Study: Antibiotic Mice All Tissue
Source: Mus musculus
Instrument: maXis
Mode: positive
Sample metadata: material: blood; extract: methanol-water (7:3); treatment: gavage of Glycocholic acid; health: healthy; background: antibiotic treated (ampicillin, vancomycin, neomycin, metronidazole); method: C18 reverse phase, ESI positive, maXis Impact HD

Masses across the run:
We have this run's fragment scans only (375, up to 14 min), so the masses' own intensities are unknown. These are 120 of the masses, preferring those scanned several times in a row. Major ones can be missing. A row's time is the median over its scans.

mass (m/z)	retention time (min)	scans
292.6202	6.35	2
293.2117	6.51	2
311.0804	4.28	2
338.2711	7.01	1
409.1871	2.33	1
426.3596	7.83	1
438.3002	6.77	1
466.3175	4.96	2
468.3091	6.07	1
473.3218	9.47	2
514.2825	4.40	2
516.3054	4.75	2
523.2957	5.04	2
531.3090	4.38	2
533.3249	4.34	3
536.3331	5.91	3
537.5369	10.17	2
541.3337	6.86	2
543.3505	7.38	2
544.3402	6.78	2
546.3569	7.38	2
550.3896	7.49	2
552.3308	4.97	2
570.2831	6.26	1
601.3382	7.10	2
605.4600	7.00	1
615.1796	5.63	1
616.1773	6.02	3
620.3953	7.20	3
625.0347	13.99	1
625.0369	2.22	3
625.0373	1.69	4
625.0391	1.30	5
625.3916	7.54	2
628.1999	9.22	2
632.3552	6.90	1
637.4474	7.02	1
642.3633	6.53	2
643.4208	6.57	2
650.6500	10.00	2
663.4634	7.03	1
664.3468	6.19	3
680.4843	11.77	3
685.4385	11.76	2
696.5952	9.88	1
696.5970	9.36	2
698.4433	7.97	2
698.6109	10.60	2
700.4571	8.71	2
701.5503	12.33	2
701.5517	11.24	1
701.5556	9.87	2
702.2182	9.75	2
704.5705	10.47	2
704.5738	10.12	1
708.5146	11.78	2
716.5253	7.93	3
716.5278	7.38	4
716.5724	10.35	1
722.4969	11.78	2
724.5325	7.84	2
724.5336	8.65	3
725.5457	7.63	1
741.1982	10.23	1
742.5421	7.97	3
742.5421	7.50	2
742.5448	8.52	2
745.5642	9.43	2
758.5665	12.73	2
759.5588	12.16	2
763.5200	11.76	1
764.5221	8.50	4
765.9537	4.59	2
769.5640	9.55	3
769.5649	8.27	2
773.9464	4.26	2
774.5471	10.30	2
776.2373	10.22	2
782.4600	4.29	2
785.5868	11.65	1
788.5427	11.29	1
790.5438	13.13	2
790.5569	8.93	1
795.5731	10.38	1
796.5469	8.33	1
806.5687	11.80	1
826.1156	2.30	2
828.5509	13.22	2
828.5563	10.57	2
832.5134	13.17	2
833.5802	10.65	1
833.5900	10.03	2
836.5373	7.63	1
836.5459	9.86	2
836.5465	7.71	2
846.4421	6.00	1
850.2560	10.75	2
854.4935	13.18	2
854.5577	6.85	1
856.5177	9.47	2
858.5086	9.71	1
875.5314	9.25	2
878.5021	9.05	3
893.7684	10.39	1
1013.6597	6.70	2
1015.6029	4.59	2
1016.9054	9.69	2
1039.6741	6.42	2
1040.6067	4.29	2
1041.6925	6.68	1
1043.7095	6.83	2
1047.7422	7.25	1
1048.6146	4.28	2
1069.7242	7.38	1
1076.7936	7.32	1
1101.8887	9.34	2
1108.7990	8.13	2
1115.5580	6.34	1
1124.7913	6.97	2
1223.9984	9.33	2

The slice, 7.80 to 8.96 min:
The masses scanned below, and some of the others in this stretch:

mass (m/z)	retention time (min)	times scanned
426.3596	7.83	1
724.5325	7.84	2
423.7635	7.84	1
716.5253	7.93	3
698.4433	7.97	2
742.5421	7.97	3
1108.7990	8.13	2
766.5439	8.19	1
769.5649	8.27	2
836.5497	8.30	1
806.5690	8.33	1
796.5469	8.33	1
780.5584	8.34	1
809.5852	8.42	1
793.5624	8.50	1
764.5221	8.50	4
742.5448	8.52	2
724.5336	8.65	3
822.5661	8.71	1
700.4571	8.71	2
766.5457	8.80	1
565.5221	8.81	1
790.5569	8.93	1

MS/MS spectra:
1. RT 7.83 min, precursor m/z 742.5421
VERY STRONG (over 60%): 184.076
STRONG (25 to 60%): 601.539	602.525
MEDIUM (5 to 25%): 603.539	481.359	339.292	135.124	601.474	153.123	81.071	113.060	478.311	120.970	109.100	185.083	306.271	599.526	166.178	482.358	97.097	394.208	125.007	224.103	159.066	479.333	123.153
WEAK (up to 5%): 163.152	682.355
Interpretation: Tentative composition C41H77NO8P+. This scan alone may not settle the call. Estimated probability 0.81.
Assigned peaks: 603.539: C39H71O4+ loss of C2H6NO4P | 602.525: C35H73NO4P+ loss of C6H4O4 | 601.474: C38H66O3P+ | 482.358: C24H53NO6P+ | 224.103: C8H19NO4P+ | 113.060: C6H9O2+ | 109.100: C8H13+ | 81.071: C6H9+

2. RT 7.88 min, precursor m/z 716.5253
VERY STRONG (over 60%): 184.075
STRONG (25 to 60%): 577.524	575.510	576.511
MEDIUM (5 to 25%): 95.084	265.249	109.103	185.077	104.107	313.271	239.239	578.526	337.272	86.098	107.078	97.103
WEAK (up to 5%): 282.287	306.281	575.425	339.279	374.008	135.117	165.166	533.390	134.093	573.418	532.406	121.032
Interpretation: The ion is C39H75NO8P+. Estimated probability 1.00. Likely class: Glycerophospholipids.
Assigned peaks: 576.511: C33H71NO4P+ loss of C6H4O4 | 337.272: C21H37O3+ | 313.271: C19H37O3+ | 306.281: C20H36NO+ | 135.117: C10H15+ | 104.107: C5H14NO+

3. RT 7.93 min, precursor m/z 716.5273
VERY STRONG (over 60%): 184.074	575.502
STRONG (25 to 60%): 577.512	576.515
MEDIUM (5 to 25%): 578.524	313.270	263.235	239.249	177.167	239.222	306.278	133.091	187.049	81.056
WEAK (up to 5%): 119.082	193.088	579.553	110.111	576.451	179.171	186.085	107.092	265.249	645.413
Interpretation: The ion is C39H75NO8P+. Estimated probability 1.00.
Assigned peaks: 575.502: C37H67O4+ loss of C2H8NO4P | 306.278: C20H36NO+ | 263.235: C18H31O+

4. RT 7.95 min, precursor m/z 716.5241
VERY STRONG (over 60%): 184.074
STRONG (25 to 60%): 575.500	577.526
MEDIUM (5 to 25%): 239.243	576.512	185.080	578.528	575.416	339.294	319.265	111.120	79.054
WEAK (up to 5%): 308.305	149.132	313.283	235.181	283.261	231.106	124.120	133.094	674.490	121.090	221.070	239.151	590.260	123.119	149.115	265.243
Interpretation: The ion is C39H75NO8P+. Estimated probability 0.98.
Assigned peaks: 576.512: C33H71NO4P+ loss of C6H4O4 | 575.500: C37H67O4+ loss of C2H8NO4P | 319.265: C21H35O2+ | 283.261: C18H35O2+ | 149.132: C11H17+ | 79.054: C6H7+

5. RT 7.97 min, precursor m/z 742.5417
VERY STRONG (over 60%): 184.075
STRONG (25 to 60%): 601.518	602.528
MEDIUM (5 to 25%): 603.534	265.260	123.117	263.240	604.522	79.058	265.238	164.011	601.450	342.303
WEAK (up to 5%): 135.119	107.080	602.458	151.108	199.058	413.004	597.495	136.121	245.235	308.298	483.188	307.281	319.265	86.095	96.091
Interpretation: Tentative composition C41H77NO8P+. Estimated probability 0.80.
Assigned peaks: 602.528: C35H73NO4P+ loss of C6H4O4 | 601.518: C39H69O4+ loss of C2H8NO4P | 319.265: C21H35O2+ | 164.011: C4H7NO4P+ | 123.117: C9H15+

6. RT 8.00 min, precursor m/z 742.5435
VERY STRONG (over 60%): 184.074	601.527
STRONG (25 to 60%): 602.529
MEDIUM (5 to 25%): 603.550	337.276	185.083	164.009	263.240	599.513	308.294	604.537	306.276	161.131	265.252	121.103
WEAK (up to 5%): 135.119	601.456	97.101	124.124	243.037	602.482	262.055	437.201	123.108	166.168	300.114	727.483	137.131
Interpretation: Tentative composition C41H77NO8P+. This scan alone may not settle the call. Estimated probability 0.68.
Assigned peaks: 602.529: C35H73NO4P+ loss of C6H4O4 | 601.456: C34H66O6P+ loss of C7H11NO2 | 599.513: C36H72O4P+ loss of C5H5NO4 | 308.294: C20H38NO+ | 265.252: C18H33O+ | 185.083: C12H11NO+• | 161.131: C12H17+ | 97.101: C7H13+

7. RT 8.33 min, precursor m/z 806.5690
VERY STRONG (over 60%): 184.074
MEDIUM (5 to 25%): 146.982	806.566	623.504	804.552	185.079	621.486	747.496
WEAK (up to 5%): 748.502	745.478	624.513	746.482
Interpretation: Likely formula C46H80NO8P ([M+H]+, ion C46H81NO8P+). Estimated probability 0.94.
Assigned peaks: 806.566: C46H81NO8P+ precursor | 747.496: C43H72O8P+ loss of C3H9N

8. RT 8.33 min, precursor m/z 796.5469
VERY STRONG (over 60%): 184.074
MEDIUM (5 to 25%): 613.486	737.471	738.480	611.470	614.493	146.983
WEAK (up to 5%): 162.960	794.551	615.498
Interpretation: Tentative composition C42H80NNaO9P+. Estimated probability 0.64.
Assigned peaks: 737.471: C39H71NaO9P+ loss of C3H9N | 611.470: C39H63O5+ | 146.983: C4H4O4P+

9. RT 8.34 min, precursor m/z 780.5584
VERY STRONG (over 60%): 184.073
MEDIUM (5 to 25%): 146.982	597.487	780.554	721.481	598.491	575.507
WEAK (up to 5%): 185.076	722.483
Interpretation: Tentative composition C42H80NNaO8P+. Estimated probability 0.62.
Assigned peaks: 780.554: C42H80NNaO8P+ precursor | 721.481: C39H71NaO8P+ loss of C3H9N | 146.982: C2H5NaO4P+

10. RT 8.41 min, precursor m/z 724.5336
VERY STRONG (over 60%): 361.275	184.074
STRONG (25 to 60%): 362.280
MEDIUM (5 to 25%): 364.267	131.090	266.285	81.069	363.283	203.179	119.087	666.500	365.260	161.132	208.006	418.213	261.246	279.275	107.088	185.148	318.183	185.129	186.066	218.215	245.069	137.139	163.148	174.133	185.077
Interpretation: Fragments with one fitting formula: 174.133 C6H16N5O+, 163.148 C12H19+, 119.087 C9H11+.

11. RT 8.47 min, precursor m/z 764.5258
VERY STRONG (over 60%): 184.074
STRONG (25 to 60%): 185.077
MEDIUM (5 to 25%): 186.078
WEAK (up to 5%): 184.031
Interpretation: The ion is C43H75NO8P+. Estimated probability 0.99.

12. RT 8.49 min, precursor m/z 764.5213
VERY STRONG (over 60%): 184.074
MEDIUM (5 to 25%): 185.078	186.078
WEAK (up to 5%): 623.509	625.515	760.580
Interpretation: The ion is C43H75NO8P+. Estimated probability 0.99. Likely class: Glycerophospholipids.
Assigned peaks: 625.515: C41H69O4+ loss of C2H6NO4P

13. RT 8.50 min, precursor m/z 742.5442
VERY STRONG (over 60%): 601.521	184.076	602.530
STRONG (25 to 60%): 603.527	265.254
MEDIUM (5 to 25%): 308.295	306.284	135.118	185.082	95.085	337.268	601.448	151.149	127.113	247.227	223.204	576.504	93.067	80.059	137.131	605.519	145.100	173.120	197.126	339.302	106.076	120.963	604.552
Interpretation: The ion is C41H77NO8P+. Estimated probability 0.99.
Assigned peaks: 601.521: C39H69O4+ loss of C2H8NO4P | 339.302: C25H39+ | 308.295: C20H38NO+ | 265.254: C18H33O+ | 247.227: C14H31O3+ | 223.204: C15H27O+ | 145.100: C11H13+ | 137.131: C10H17+ | 135.118: C10H15+ | 127.113: C8H15O+ | 95.085: C7H11+

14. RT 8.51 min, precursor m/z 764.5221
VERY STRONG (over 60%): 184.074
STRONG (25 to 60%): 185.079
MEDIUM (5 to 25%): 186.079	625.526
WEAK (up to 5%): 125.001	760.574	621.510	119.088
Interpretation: The ion is C43H75NO8P+. Estimated probability 0.99. Likely class: Glycerophospholipids.

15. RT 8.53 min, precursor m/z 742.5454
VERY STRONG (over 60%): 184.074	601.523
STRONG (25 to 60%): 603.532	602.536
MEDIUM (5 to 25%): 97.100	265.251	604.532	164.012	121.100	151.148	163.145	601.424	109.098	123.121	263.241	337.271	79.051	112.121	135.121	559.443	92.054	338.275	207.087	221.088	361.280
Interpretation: Losses from the precursor: C2H8NO4P to 601.523. Fragments with one fitting formula: 151.148 C11H19+, 97.100 C7H13+.

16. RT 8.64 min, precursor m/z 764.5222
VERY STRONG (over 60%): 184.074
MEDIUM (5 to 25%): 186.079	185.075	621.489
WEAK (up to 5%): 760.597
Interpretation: The ion is C43H75NO8P+. Estimated probability 0.99.

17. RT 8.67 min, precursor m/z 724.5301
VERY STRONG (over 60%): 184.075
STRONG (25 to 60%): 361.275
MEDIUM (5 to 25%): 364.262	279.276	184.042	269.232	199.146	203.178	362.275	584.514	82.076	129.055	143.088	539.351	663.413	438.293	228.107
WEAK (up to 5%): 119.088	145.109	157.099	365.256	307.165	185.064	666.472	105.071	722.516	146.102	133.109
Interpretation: Tentative composition C41H75NO7P+.
Assigned peaks: 584.514: C35H71NO3P+ loss of C6H4O4 | 539.351: C30H52O6P+ loss of C11H23NO | 307.165: C14H28O5P+ | 203.178: C15H23+ | 199.146: C15H19+ | 129.055: C6H9O3+ | 105.071: C8H9+

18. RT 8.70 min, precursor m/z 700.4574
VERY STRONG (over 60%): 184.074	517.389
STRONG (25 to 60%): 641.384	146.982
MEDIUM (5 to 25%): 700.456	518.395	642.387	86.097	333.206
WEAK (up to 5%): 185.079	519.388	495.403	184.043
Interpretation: The ion is C35H68NNaO9P+. Estimated probability 0.98. Likely class: Glycerophospholipids.
Assigned peaks: 700.456: C35H68NNaO9P+ precursor | 333.206: C20H29O4+ | 146.982: C2H5NaO4P+ | 86.097: C5H12N+

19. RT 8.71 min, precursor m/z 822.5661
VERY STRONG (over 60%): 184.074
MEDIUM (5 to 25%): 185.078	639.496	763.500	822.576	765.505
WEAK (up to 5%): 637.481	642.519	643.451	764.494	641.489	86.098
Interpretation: Likely formula C46H80NO9P ([M+H]+, ion C46H81NO9P+). Estimated probability 0.76. Likely class: Glycerophospholipids.
Assigned peaks: 765.505: C43H74O9P+ loss of C3H7N

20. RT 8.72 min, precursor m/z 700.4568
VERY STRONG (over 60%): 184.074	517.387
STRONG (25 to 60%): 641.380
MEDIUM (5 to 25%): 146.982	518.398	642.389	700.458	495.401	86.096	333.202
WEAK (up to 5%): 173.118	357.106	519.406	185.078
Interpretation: The ion is C35H68NNaO9P+. Estimated probability 0.98. Likely class: Glycerophospholipids.
Assigned peaks: 700.458: C35H68NNaO9P+ precursor | 641.380: C32H59NaO9P+ loss of C3H9N | 333.202: C18H30NaO4+ | 146.982: C2H5NaO4P+ | 86.096: C5H12N+

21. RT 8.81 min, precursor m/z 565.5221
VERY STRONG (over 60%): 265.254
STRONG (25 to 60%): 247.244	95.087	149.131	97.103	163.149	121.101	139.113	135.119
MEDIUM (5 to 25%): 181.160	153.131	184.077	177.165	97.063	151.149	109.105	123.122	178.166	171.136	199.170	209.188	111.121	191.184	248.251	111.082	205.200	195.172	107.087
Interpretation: The ion is C36H69O4+. This scan alone may not settle the call.

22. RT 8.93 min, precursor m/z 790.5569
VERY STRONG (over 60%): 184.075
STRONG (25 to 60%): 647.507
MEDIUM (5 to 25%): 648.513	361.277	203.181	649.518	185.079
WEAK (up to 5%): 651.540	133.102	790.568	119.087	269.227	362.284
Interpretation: Likely the lipid PC 34:2;O2 (C42H80NO10P, [M+H]+). Estimated probability 0.76.
Assigned peaks: 648.513: C39H71NO4P+ | 361.277: C26H35N+•

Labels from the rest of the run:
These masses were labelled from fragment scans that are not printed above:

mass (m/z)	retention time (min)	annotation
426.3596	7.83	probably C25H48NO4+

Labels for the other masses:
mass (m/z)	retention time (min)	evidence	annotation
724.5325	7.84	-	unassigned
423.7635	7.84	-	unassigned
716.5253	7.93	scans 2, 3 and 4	C39H75NO8P+
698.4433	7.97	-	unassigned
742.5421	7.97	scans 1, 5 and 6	tentatively C41H77NO8P+
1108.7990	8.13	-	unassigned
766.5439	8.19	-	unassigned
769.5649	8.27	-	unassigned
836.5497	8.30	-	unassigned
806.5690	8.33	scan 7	probably C46H80NO8P [M+H]+
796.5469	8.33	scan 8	tentatively C42H80NNaO9P+
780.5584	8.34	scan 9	tentatively C42H80NNaO8P+
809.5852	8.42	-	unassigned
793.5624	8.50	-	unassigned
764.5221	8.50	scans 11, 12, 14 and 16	C43H75NO8P+
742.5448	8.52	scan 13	C41H77NO8P+
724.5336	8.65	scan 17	tentatively C41H75NO7P+
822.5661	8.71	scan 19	probably C46H80NO9P [M+H]+
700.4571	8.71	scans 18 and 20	C35H68NNaO9P+
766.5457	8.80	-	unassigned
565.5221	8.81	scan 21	probably C36H69O4+
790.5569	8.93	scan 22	likely PC 34:2;O2, C42H80NO10P [M+H]+